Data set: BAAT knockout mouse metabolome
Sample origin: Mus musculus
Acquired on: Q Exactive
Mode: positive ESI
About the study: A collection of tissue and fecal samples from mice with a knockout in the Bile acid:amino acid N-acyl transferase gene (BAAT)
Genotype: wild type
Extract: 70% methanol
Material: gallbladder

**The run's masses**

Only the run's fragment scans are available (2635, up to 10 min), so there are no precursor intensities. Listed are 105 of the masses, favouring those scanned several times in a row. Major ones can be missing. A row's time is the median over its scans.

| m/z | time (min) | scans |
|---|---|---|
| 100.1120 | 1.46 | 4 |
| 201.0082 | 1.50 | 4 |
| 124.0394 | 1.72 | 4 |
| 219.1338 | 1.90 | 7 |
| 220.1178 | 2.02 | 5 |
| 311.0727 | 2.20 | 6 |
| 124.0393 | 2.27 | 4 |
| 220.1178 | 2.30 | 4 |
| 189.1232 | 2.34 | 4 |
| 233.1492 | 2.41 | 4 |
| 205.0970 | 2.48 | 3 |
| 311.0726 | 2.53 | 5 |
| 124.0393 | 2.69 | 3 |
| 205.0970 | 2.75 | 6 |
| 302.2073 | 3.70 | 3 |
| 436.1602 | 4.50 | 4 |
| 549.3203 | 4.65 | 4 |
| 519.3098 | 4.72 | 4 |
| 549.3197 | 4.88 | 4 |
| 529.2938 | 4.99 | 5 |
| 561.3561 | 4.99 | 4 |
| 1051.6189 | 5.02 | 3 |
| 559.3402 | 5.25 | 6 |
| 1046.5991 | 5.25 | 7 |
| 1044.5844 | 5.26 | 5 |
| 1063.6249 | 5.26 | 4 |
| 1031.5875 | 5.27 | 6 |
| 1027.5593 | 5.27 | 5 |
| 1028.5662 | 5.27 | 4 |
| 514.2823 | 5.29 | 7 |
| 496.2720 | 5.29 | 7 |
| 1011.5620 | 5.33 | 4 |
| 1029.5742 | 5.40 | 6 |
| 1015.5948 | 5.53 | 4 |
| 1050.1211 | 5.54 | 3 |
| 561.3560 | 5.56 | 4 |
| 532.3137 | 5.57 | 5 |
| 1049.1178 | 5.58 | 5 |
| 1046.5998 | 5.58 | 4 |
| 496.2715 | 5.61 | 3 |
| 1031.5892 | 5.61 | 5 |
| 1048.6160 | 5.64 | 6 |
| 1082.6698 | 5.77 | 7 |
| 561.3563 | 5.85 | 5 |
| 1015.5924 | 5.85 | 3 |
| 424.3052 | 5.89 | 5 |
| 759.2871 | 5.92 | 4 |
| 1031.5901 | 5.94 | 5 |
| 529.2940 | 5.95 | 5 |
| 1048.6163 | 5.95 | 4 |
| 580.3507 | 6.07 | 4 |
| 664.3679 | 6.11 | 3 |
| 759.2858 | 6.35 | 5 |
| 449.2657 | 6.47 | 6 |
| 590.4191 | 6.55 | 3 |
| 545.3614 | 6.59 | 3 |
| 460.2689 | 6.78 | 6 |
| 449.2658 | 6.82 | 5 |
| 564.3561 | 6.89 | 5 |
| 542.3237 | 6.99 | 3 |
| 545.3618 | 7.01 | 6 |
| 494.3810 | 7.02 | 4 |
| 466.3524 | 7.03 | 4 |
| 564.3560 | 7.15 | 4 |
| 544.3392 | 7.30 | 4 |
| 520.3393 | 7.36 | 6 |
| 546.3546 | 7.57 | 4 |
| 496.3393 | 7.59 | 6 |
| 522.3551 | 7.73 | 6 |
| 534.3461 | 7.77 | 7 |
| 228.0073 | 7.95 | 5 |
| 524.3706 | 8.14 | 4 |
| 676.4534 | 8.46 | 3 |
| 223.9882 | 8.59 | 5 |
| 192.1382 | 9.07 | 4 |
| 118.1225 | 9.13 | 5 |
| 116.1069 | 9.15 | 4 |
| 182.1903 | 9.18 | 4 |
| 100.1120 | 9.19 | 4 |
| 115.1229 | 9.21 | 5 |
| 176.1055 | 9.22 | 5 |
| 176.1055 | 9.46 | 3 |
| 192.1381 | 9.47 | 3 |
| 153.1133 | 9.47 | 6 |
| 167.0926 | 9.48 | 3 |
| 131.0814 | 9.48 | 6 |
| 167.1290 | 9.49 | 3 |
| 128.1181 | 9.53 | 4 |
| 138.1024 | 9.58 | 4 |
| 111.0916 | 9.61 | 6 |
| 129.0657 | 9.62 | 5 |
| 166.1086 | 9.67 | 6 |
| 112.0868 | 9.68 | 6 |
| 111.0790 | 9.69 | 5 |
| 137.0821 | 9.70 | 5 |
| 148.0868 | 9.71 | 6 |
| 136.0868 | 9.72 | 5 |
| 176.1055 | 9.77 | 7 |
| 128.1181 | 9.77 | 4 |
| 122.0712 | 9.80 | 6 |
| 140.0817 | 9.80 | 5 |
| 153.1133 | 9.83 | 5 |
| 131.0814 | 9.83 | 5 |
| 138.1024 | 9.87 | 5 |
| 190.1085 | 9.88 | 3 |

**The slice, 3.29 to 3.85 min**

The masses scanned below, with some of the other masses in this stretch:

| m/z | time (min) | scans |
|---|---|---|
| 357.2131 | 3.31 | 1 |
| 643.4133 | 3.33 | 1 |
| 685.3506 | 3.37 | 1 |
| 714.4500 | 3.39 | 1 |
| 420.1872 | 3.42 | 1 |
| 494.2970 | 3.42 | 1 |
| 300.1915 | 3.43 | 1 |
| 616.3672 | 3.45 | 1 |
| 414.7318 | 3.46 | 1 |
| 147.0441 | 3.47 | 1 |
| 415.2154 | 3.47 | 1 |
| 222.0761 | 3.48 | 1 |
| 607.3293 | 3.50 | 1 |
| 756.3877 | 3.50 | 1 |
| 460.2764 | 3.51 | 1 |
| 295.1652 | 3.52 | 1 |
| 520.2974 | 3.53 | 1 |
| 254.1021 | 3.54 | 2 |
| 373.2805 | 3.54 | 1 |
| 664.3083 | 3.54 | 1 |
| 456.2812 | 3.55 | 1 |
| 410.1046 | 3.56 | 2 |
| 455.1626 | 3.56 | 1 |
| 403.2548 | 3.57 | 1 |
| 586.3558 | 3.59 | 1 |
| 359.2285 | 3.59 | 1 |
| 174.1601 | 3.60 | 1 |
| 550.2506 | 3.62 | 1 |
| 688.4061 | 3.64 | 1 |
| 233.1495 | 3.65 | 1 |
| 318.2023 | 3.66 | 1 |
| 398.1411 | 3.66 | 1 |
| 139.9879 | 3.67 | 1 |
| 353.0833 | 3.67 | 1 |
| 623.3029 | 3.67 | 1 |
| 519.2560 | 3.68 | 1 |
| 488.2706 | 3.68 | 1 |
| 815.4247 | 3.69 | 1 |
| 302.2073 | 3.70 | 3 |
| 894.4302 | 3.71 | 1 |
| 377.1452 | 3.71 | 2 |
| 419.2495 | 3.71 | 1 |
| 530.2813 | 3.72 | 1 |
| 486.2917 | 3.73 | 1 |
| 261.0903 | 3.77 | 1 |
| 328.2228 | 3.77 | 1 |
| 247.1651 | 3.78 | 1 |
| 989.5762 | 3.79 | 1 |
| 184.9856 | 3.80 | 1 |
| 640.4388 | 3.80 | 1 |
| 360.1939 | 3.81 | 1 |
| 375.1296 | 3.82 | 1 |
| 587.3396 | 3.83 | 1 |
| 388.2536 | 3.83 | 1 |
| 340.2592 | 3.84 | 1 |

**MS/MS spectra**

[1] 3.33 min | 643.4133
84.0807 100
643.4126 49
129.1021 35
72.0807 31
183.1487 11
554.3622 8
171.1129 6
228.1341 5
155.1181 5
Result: Low-mass fragments fit 171.1129 C8H15N2O2+, 129.1021 C6H13N2O+, 84.0807 C5H10N+, 72.0807 C4H10N+. Commonly read as 84.0807 (lysine or pipecolate immonium), though other structures fit. Formula: undetermined. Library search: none.

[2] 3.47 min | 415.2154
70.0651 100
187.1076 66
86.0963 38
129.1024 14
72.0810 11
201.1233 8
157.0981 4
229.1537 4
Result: Low-mass fragments fit 129.1024 C6H13N2O+, 86.0963 C5H12N+, 72.0810 C4H10N+, 70.0651 C4H8N+. Commonly read as 86.0963 (leucine or isoleucine immonium), 70.0651 (proline immonium), though other structures fit. Formula: undetermined. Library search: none.

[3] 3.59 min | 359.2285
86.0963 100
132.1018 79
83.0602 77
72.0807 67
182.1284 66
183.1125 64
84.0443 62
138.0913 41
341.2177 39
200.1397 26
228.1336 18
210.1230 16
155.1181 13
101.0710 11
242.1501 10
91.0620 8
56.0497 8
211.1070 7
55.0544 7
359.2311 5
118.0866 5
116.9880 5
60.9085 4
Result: Tentatively Gln-Val-Leu, CC(C)CC(NC(=O)C(NC(=O)C(N)CCC(N)=O)C(C)C)C(=O)O or a related isomer (C16H30N4O5, [M+H]+). Estimated probability 0.51.
Assigned peaks:
55.0544 C4H7+
56.0497 C3H6N+
72.0807 C4H10N+
83.0602 C4H7N2+
84.0443 C4H6NO+
86.0963 C5H12N+
101.0710 C4H9N2O+
118.0866 C5H12NO2+
132.1018 C6H14NO2+
138.0913 C8H12NO+
155.1181 C8H15N2O+
182.1284 C9H16N3O+ (loss of C7H15NO4)
183.1125 C9H15N2O2+ (loss of C7H16N2O3)
200.1397 C9H18N3O2+ (loss of C7H13NO3)
210.1230 C10H16N3O2+ (loss of C6H15NO3)
211.1070 C10H15N2O3+ (loss of C6H16N2O2)
228.1336 C10H18N3O3+ (loss of C6H13NO2)
242.1501 C11H20N3O3+ (loss of C5H11NO2)
341.2177 C16H29N4O4+ (loss of H2O)
359.2311 C16H31N4O5+ precursor
Possible structures for C16H30N4O5 [M+H]+ (probability):
Gln-Val-Leu, CC(C)CC(NC(=O)C(NC(=O)C(N)CCC(N)=O)C(C)C)C(=O)O 0.26
Gln-Val-Ile, CCC(C)C(NC(=O)C(NC(=O)C(N)CCC(N)=O)C(C)C)C(=O)O 0.07
none of these 0.67

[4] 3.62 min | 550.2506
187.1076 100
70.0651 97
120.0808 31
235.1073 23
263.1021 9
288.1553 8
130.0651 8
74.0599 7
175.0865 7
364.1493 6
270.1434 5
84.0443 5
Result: Likely formula C25H35N5O9 ([M+H]+, ion C25H36N5O9+). Estimated probability 0.91. Likely class: Polypeptides.
Assigned peaks:
70.0651 C4H8N+
74.0599 C3H8NO+
84.0443 C4H6NO+
120.0808 C8H10N+
130.0651 C9H8N+
175.0865 C10H11N2O+
187.1076 C8H15N2O3+
235.1073 C12H15N2O3+
263.1021 C13H15N2O4+
288.1553 C12H22N3O5+
364.1493 C17H22N3O6+ (loss of C8H14N2O3)
Possible structures for C25H35N5O9 [M+H]+ (probability):
CC(NC(=O)C1CCCN1C(=O)C(NC(=O)C(Cc1ccccc1)NC(=O)C(N)CC(=O)O)C(C)O)C(=O)O (in silico) 0.19
none of these 0.81

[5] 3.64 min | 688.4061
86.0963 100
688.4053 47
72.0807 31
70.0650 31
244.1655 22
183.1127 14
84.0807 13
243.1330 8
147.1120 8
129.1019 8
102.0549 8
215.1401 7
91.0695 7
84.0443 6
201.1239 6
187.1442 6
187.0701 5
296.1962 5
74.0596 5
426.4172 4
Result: Ion formula probably C31H58N7O8S+. Estimated probability 0.71.
Assigned peaks:
70.0650 C4H8N+
72.0807 C4H10N+
74.0596 C3H8NO+
84.0443 C4H6NO+
84.0807 C5H10N+
86.0963 C5H12N+
102.0549 C4H8NO2+
129.1019 C6H13N2O+
147.1120 C6H15N2O2+
183.1127 C9H15N2O2+
187.1442 C9H19N2O2+
201.1239 C9H17N2O3+
243.1330 C11H19N2O4+
244.1655 C11H22N3O3+
296.1962 C15H26N3O3+
426.4172 C24H52N5O+
688.4053 C31H58N7O8S+ precursor
Possible structures for C31H57N7O8S [M+H]+ (probability):
CCC(C)C(NC(=O)C(NC(=O)C(N)C(C)C)C(C)O)C(=O)NC(CCSC)C(=O)N1CCCC1C(=O)NC(CCCCN)C(=O)O 0.21
none of these 0.79

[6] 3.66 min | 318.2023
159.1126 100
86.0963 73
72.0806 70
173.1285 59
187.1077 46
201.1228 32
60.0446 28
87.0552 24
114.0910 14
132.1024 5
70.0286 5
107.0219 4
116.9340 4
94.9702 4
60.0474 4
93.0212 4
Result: Likely formula C14H27N3O5 ([M+H]+, ion C14H28N3O5+). Estimated probability 0.99.
Assigned peaks:
60.0446 C2H6NO+
70.0286 C3H4NO+
72.0806 C4H10N+
86.0963 C5H12N+
87.0552 C3H7N2O+
114.0910 C6H12NO+
132.1024 C6H14NO2+ (loss of C8H14N2O3)
159.1126 C7H15N2O2+ (loss of C7H13NO3)
173.1285 C8H17N2O2+ (loss of C6H11NO3)
187.1077 C8H15N2O3+ (loss of C6H13NO2)
201.1228 C9H17N2O3+ (loss of C5H11NO2)
Possible structures for C14H27N3O5 [M+H]+ (probability):
Ser-Val-Ile, CCC(C)C(NC(=O)C(NC(=O)C(N)CO)C(C)C)C(=O)O 0.20
Ser-Val-Leu, CC(C)CC(NC(=O)C(NC(=O)C(N)CO)C(C)C)C(=O)O 0.15
Ser-Leu-Val, CC(C)CC(NC(=O)C(N)CO)C(=O)NC(C(=O)O)C(C)C 0.07
none of these 0.58

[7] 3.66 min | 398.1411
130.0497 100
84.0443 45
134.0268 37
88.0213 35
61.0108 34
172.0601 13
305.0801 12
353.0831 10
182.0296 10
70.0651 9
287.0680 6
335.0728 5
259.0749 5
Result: Tentative formulas, best first: C14H28N3O6S2+, score 0.53; C22H24NO4S+, score 0.20. If right, neutral C14H27N3O6S2, [M+H]+. Assuming C14H28N3O6S2+: fragment formulas: 353.0831 C12H21N2O6S2+, 335.0728 C12H19N2O5S2+, 305.0801 C11H17N2O6S+, 259.0749 C10H15N2O4S+, 182.0296 C5H12NO2S2+, 172.0601 C7H10NO4+, 134.0268 C4H8NO2S+, 130.0497 C5H8NO3+, 88.0213 C3H6NS+, 84.0443 C4H6NO+, 70.0651 C4H8N+, 61.0108 C2H5S+. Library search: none.

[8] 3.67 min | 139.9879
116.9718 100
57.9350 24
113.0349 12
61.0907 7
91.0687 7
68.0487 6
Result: Likely inorganic or metal-containing ion. A better scan would help confirm this. Estimated probability 0.78.

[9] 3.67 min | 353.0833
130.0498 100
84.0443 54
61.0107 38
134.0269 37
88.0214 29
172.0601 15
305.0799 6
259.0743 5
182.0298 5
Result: Likely formula C12H20N2O6S2 ([M+H]+, ion C12H21N2O6S2+). Estimated probability 0.89. Likely class: Carboxylic acids and derivatives.
Assigned peaks:
61.0107 C2H5S+
84.0443 C4H6NO+
88.0214 C3H6NS+
130.0498 C5H8NO3+
134.0269 C4H8NO2S+
172.0601 C7H10NO4+ (loss of C5H11NO2S2)
182.0298 C5H12NO2S2+ (loss of C7H9NO4)
259.0743 C10H15N2O4S+ (loss of C2H6O2S)
305.0799 C11H17N2O6S+ (loss of CH4S)
Possible structures for C12H20N2O6S2 [M+H]+ (probability):
CSCSCC(NC(=O)CCC(NC(C)=O)C(=O)O)C(=O)O (in silico) 0.17
none of these 0.83

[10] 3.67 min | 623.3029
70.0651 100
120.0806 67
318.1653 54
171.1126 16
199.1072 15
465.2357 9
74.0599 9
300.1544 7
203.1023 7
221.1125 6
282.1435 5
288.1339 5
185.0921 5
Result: Likely formula C28H42N6O10 ([M+H]+, ion C28H43N6O10+). Estimated probability 0.98. Likely class: Polypeptides.
Assigned peaks:
70.0651 C4H8N+
74.0599 C3H8NO+
120.0806 C8H10N+
171.1126 C8H15N2O2+
185.0921 C8H13N2O3+
199.1072 C9H15N2O3+
203.1023 C8H15N2O4+
221.1125 C8H17N2O5+
288.1339 C15H18N3O3+
300.1544 C13H22N3O5+
318.1653 C13H24N3O6+

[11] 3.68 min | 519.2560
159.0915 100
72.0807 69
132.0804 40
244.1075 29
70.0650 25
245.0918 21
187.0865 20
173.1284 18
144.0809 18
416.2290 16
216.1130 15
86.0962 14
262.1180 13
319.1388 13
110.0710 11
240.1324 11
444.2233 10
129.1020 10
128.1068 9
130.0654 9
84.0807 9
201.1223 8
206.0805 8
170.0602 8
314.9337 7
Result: Likely formula C24H34N6O7 ([M+H]+, ion C24H35N6O7+). Estimated probability 1.00. Likely class: Polypeptides.
Assigned peaks:
70.0650 C4H8N+
72.0807 C4H10N+
84.0807 C5H10N+
86.0962 C5H12N+
110.0710 C5H8N3+
128.1068 C7H14NO+
129.1020 C6H13N2O+
130.0654 C9H8N+
132.0804 C9H10N+
144.0809 C10H10N+
159.0915 C10H11N2+
170.0602 C11H8NO+
173.1284 C8H17N2O2+
187.0865 C11H11N2O+
201.1223 C9H17N2O3+
206.0805 C11H12NO3+
216.1130 C12H14N3O+
240.1324 C9H16N6O2+•
244.1075 C13H14N3O2+
245.0918 C13H13N2O3+
262.1180 C13H16N3O3+
319.1388 C15H19N4O4+
416.2290 C21H30N5O4+ (loss of C3H5NO3)
444.2233 C22H30N5O5+ (loss of C2H5NO2)

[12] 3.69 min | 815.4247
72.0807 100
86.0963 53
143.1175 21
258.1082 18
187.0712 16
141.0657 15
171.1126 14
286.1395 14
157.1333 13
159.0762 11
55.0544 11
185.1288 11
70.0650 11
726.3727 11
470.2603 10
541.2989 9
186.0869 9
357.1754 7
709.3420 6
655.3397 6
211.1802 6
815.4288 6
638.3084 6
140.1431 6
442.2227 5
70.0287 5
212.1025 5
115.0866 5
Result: Ion formula probably C34H59N10O13+. Estimated probability 0.69.
Assigned peaks:
55.0544 C4H7+
70.0287 C3H4NO+
70.0650 C4H8N+
72.0807 C4H10N+
86.0963 C5H12N+
115.0866 C5H11N2O+
140.1431 C9H18N+
141.0657 C6H9N2O2+
143.1175 C7H15N2O+
157.1333 C8H17N2O+
159.0762 C6H11N2O3+
171.1126 C8H15N2O2+
185.1288 C9H17N2O2+
186.0869 C7H12N3O3+
187.0712 C7H11N2O4+
211.1802 C12H23N2O+
212.1025 C9H14N3O3+
258.1082 C10H16N3O5+
286.1395 C12H20N3O5+
638.3084 C23H44N9O12+ (loss of C11H15NO)
655.3397 C28H47N8O10+ (loss of C6H12N2O3)
709.3420 C32H49N6O12+ (loss of C2H10N4O)
815.4288 C34H59N10O13+ precursor

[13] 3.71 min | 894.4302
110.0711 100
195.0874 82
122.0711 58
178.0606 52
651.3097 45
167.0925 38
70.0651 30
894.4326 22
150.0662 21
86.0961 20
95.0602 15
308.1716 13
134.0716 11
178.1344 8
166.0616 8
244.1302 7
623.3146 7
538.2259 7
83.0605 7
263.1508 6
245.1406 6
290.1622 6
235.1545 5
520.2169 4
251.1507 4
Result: Ion formula probably C38H60N11O14+. Estimated probability 0.69.
Assigned peaks:
70.0651 C4H8N+
83.0605 C4H7N2+
86.0961 C5H12N+
95.0602 C5H7N2+
110.0711 C5H8N3+
122.0711 C6H8N3+
134.0716 C7H8N3+
150.0662 C7H8N3O+
166.0616 C7H8N3O2+
167.0925 C7H11N4O+
178.0606 C8H8N3O2+
178.1344 C10H16N3+
195.0874 C8H11N4O2+
244.1302 C11H14N7+
251.1507 C12H19N4O2+
263.1508 C13H19N4O2+
308.1716 C14H22N5O3+
894.4326 C38H60N11O14+ precursor

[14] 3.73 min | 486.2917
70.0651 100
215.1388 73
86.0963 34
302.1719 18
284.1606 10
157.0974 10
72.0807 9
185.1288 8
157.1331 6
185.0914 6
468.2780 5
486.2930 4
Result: Likely formula C22H39N5O7 ([M+H]+, ion C22H40N5O7+). Estimated probability 0.98. Likely class: Polypeptides.
Assigned peaks:
70.0651 C4H8N+
72.0807 C4H10N+
86.0963 C5H12N+
157.0974 C7H13N2O2+
157.1331 C8H17N2O+
185.0914 C8H13N2O3+
185.1288 C9H17N2O2+
215.1388 C10H19N2O3+
284.1606 C13H22N3O4+
486.2930 C22H40N5O7+ precursor
Possible structures for C22H39N5O7 [M+H]+ (probability):
CC(C)CC(NC(=O)C(C)N)C(=O)NC(CO)C(=O)N1CCCC1C(=O)NC(C(=O)O)C(C)C (in silico) 0.06
CC(C)CC(N)C(=O)NC(C)C(=O)NC(CO)C(=O)N1CCCC1C(=O)NC(C(=O)O)C(C)C (in silico) 0.06
none of these 0.88

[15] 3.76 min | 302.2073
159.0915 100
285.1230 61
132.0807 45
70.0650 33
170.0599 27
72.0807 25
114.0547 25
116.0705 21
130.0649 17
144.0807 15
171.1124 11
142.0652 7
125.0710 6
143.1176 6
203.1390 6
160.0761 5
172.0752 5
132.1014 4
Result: Likely formula C14H27N3O4 ([M+H]+, ion C14H28N3O4+). Estimated probability 0.87.
Assigned peaks:
70.0650 C4H8N+
72.0807 C4H10N+
114.0547 C5H8NO2+ (loss of C9H20N2O2)
116.0705 C5H10NO2+ (loss of C9H18N2O2)
125.0710 C6H9N2O+ (loss of C8H19NO3)
130.0649 C9H8N+
132.0807 C9H10N+
132.1014 C6H14NO2+ (loss of C8H14N2O2)
142.0652 C10H8N+
143.1176 C7H15N2O+ (loss of C7H13NO3)
144.0807 C10H10N+
159.0915 C10H11N2+
160.0761 C10H10NO+
171.1124 C8H15N2O2+ (loss of C6H13NO2)
203.1390 C9H19N2O3+ (loss of C5H9NO)

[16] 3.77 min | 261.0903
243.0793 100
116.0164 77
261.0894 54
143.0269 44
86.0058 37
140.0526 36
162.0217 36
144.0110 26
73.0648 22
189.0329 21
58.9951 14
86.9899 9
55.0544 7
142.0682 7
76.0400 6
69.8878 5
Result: Likely formula C10H16N2O4S ([M+H]+, ion C10H17N2O4S+). Estimated probability 0.78.
Assigned peaks:
55.0544 C4H7+
58.9951 C2H3S+
73.0648 C4H9O+ (loss of C6H8N2O3S)
76.0400 C2H6NO2+ (loss of C8H11NO2S)
86.0058 C3H4NS+ (loss of C7H13NO4)
86.9899 C3H3OS+ (loss of C7H14N2O3)
116.0164 C4H6NOS+ (loss of C6H11NO3)
140.0526 C7H10NS+ (loss of C3H7NO4)
142.0682 C7H12NS+ (loss of C3H5NO4)
143.0269 C5H7N2OS+ (loss of C5H10O3)
144.0110 C5H6NO2S+ (loss of C5H11NO2)
162.0217 C5H8NO3S+ (loss of C5H9NO)
189.0329 C6H9N2O3S+ (loss of C4H8O)
243.0793 C10H15N2O3S+ (loss of H2O)
261.0894 C10H17N2O4S+ precursor

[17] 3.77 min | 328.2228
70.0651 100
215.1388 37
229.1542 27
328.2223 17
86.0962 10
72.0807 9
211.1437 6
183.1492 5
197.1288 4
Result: Likely formula C16H29N3O4 ([M+H]+, ion C16H30N3O4+). Estimated probability 0.98.
Assigned peaks:
70.0651 C4H8N+
72.0807 C4H10N+
86.0962 C5H12N+
183.1492 C10H19N2O+ (loss of C6H11NO3)
197.1288 C10H17N2O2+ (loss of C6H13NO2)
211.1437 C11H19N2O2+ (loss of C5H11NO2)
215.1388 C10H19N2O3+ (loss of C6H11NO)
229.1542 C11H21N2O3+ (loss of C5H9NO)
328.2223 C16H30N3O4+ precursor
Possible structures for C16H29N3O4 [M+H]+ (probability):
Ile-Pro-Val, CCC(C)C(N)C(=O)N1CCCC1C(=O)NC(C(=O)O)C(C)C 0.28
Leu-Pro-Val, CC(C)CC(N)C(=O)N1CCCC1C(=O)NC(C(=O)O)C(C)C 0.10
CCC(C)C(NC(=O)C1CCCN1C(=O)C(N)C(C)C)C(=O)O 0.03
none of these 0.59

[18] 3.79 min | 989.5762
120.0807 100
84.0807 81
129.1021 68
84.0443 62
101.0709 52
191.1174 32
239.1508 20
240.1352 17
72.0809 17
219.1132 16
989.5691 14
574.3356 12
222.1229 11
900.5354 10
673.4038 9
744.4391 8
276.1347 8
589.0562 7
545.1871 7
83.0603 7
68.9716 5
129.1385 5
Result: Likely formula C46H76N12O12 ([M+H]+, ion C46H77N12O12+). Estimated probability 0.87. Likely class: Polypeptides.
Assigned peaks:
72.0809 C4H10N+
83.0603 C4H7N2+
84.0443 C4H6NO+
84.0807 C5H10N+
101.0709 C4H9N2O+
120.0807 C8H10N+
129.1021 C6H13N2O+
129.1385 C7H17N2+
191.1174 C11H15N2O+
219.1132 C12H15N2O2+
222.1229 C11H16N3O2+
239.1508 C11H19N4O2+
240.1352 C13H20O4+•
276.1347 C14H18N3O3+
545.1871 C25H29N4O10+
900.5354 C39H72N12O12+•
989.5691 C46H77N12O12+ precursor

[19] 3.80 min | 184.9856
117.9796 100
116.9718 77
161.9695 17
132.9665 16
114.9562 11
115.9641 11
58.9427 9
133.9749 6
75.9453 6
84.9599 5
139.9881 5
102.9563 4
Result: Likely inorganic or metal-containing ion. Estimated probability 0.80.

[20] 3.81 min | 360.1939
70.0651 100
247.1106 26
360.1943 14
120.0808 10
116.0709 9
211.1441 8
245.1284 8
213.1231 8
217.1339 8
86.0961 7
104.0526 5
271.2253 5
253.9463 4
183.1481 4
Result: Likely formula C16H29N3O4S ([M+H]+, ion C16H30N3O4S+). A better scan would help confirm this. Estimated probability 0.75.
Assigned peaks:
70.0651 C4H8N+
86.0961 C5H12N+
104.0526 C4H10NS+
116.0709 C5H10NO2+
120.0808 C8H10N+
183.1481 C10H19N2O+ (loss of C6H11NO3S)
211.1441 C11H19N2O2+ (loss of C5H11NO2S)
213.1231 C10H17N2O3+ (loss of C6H13NOS)
217.1339 C13H17N2O+
245.1284 C14H17N2O2+
247.1106 C10H19N2O3S+ (loss of C6H11NO)
360.1943 C16H30N3O4S+ precursor
Possible structures for C16H29N3O4S [M+H]+ (probability):
Met-Pro-Leu, CSCCC(N)C(=O)N1CCCC1C(=O)NC(CC(C)C)C(=O)O 0.14
Met-Pro-Ile, CCC(C)C(NC(=O)C1CCCN1C(=O)C(N)CCSC)C(=O)O 0.12
none of these 0.74

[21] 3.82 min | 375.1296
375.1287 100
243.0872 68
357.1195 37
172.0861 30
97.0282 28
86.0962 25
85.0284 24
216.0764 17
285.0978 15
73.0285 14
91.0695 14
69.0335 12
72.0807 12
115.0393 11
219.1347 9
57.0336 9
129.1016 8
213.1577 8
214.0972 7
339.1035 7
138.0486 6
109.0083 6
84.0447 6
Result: Likely formula C17H18N4O6 ([M+H]+, ion C17H19N4O6+). Estimated probability 0.96. Likely class: Pteridines and derivatives.
Assigned peaks:
57.0336 C3H5O+
69.0335 C4H5O+
72.0807 C4H10N+
73.0285 C3H5O2+
84.0447 C4H6NO+
85.0284 C4H5O2+
86.0962 C5H12N+
97.0282 C5H5O2+
115.0393 C5H7O3+
129.1016 C6H13N2O+
172.0861 C10H10N3+
214.0972 C12H12N3O+ (loss of C5H7NO5)
216.0764 C11H10N3O2+ (loss of C6H9NO4)
243.0872 C12H11N4O2+ (loss of C5H8O4)
285.0978 C14H13N4O3+ (loss of C3H6O3)
357.1195 C17H17N4O5+ (loss of H2O)
375.1287 C17H19N4O6+ precursor

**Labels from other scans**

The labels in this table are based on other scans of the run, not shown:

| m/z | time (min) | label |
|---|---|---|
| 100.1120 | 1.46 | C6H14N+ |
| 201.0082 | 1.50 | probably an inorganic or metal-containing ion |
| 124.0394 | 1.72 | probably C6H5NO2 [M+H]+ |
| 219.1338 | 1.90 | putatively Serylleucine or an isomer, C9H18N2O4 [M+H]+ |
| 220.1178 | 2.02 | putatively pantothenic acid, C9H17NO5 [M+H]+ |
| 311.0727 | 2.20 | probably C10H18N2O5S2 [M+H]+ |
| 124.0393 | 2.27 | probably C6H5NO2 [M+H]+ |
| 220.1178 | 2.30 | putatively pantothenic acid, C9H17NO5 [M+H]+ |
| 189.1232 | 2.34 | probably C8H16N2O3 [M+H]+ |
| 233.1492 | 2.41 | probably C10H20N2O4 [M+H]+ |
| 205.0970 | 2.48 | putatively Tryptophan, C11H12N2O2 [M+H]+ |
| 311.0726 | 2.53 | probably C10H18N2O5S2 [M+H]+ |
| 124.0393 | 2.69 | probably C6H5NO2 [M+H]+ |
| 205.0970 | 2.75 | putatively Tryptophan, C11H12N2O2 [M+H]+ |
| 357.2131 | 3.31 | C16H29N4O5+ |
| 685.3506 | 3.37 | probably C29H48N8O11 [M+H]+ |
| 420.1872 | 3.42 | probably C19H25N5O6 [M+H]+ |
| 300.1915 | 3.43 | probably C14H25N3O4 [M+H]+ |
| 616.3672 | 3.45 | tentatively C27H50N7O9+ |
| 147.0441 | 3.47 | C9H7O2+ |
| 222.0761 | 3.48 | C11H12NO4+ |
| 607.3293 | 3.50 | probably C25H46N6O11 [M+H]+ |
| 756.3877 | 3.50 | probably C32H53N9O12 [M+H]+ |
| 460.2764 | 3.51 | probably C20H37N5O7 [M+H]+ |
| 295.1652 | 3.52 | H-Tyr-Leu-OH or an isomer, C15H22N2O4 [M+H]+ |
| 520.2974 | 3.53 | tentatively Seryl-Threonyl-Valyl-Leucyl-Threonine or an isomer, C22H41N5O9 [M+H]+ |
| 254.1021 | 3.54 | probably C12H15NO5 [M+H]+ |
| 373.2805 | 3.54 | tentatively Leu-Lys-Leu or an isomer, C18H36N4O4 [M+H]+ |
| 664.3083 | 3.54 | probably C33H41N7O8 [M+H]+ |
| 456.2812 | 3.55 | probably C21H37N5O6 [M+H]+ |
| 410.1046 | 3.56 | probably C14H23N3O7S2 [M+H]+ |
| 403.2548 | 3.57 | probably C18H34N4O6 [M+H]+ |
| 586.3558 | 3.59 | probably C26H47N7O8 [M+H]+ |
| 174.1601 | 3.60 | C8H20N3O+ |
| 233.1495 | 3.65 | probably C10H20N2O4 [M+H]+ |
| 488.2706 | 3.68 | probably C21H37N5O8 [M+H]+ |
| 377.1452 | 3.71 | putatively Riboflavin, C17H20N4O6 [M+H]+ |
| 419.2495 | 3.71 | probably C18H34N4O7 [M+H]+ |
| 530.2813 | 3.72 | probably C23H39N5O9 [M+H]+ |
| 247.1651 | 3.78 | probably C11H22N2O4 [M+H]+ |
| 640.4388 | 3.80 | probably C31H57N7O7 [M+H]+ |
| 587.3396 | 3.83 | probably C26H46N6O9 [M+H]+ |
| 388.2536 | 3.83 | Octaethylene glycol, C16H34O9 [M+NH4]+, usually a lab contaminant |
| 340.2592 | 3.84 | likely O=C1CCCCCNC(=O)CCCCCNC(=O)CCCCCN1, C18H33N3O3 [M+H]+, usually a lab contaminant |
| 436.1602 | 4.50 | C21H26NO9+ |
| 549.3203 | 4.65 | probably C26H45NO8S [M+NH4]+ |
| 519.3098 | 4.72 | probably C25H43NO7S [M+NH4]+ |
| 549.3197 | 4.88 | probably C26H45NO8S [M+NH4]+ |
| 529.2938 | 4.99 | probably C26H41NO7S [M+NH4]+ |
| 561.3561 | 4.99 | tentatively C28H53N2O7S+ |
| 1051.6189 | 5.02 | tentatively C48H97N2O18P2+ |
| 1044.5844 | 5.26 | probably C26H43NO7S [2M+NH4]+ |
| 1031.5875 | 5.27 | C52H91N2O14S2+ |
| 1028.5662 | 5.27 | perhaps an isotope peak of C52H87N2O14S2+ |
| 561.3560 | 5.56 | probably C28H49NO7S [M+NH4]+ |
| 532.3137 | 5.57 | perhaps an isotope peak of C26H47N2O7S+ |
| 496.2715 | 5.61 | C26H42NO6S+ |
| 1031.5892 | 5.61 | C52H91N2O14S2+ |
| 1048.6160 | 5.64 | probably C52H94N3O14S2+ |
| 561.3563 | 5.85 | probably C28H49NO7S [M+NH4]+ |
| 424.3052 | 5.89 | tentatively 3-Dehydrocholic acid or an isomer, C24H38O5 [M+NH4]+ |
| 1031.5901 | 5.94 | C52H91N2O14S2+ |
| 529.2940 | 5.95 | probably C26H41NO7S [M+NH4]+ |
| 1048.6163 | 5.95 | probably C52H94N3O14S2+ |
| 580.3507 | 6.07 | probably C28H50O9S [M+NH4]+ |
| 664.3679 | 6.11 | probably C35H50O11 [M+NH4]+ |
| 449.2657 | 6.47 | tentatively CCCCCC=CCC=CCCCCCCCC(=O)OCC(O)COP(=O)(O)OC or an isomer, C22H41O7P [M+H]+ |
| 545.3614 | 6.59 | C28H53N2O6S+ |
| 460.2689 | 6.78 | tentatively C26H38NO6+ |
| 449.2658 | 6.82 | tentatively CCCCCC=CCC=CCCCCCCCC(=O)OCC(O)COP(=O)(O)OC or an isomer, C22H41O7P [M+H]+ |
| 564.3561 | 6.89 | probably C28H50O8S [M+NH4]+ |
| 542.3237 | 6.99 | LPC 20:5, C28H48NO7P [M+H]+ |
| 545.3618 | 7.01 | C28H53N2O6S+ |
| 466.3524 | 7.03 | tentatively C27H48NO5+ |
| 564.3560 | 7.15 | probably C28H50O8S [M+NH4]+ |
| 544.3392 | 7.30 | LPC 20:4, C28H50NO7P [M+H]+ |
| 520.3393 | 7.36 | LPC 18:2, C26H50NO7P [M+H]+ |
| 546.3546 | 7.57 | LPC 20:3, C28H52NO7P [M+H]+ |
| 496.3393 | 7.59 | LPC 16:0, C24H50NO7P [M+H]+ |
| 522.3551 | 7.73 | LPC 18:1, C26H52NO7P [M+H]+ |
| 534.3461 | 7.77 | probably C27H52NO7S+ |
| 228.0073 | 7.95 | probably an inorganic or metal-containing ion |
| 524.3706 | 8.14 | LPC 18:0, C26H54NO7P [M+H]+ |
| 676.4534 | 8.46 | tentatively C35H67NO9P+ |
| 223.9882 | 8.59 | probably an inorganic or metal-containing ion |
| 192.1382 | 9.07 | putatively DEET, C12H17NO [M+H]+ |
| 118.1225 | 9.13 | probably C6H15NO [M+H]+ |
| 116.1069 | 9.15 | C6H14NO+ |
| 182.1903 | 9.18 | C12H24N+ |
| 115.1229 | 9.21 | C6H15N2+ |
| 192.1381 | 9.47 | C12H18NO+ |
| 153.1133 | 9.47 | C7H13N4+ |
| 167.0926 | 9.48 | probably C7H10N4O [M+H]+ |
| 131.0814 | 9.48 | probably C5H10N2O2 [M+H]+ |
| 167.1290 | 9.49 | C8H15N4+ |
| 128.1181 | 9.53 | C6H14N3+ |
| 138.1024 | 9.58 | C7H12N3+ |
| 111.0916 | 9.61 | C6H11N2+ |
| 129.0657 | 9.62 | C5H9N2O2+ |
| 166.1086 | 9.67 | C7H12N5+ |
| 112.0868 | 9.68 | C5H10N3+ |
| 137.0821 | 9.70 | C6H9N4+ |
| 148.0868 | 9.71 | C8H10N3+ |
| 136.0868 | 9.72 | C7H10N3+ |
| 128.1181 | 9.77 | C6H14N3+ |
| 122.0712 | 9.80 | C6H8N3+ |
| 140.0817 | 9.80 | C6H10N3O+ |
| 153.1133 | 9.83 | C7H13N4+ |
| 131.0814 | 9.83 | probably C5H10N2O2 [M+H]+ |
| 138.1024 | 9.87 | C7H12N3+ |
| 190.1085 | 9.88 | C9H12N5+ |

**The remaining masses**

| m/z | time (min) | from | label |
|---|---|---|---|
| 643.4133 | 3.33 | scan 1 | unassigned |
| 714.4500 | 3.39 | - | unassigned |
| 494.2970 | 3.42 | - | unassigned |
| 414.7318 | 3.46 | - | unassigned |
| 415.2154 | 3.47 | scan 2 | unassigned |
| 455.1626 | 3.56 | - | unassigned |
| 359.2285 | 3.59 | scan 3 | tentatively Gln-Val-Leu or an isomer, C16H30N4O5 [M+H]+ |
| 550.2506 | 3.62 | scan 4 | probably C25H35N5O9 [M+H]+ |
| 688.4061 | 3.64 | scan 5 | tentatively C31H58N7O8S+ |
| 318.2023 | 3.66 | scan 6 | probably C14H27N3O5 [M+H]+ |
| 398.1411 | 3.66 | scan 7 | unassigned |
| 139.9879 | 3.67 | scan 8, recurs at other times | probably an inorganic or metal-containing ion (perhaps background, or a peak's tail) |
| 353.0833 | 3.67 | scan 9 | probably C12H20N2O6S2 [M+H]+ |
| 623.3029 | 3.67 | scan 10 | probably C28H42N6O10 [M+H]+ |
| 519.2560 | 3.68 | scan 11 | probably C24H34N6O7 [M+H]+ |
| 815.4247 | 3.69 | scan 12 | tentatively C34H59N10O13+ |
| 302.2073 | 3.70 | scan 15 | probably C14H27N3O4 [M+H]+ |
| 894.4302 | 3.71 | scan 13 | tentatively C38H60N11O14+ |
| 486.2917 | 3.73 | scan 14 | probably C22H39N5O7 [M+H]+ |
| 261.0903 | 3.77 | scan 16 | probably C10H16N2O4S [M+H]+ |
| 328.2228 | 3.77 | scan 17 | probably C16H29N3O4 [M+H]+ |
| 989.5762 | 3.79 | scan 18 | probably C46H76N12O12 [M+H]+ |
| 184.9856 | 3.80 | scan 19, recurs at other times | probably an inorganic or metal-containing ion (perhaps background, or a peak's tail) |
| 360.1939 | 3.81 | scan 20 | probably C16H29N3O4S [M+H]+ |
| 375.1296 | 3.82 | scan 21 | probably C17H18N4O6 [M+H]+ |
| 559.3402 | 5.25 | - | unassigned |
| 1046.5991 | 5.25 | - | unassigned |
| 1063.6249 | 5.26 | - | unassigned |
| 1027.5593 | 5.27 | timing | probably [2M+H]+ of the molecule that gives 1044.5844 (C26H43NO7S) |
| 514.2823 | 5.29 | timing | probably [M+H]+ of the molecule that gives 1044.5844 (C26H43NO7S) |
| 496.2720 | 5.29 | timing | probably [M+H-H2O]+ of the molecule that gives 1044.5844 (C26H43NO7S) |
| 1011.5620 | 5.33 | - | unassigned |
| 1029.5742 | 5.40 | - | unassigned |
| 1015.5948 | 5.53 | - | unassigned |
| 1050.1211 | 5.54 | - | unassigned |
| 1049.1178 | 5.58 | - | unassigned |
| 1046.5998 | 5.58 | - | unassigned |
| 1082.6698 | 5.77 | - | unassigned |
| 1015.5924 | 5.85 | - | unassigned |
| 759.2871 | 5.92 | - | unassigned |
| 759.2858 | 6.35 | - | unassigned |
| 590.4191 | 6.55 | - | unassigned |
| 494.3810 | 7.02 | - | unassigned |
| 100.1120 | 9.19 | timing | probably [M+H-H2O]+ of the molecule that gives 118.1225 (C6H15NO) |
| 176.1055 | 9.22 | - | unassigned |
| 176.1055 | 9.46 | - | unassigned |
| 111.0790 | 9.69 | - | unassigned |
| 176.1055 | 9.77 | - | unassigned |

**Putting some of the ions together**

- At 5.26 min, 4 masses probably come from one molecule, C26H43NO7S: 1044.5844 [2M+NH4]+, 514.2823 [M+H]+, 496.2720 [M+H-H2O]+ and 1027.5593 [2M+H]+.
- At 9.13 min, 2 masses probably come from one molecule, C6H15NO: 118.1225 [M+H]+ and 100.1120 [M+H-H2O]+.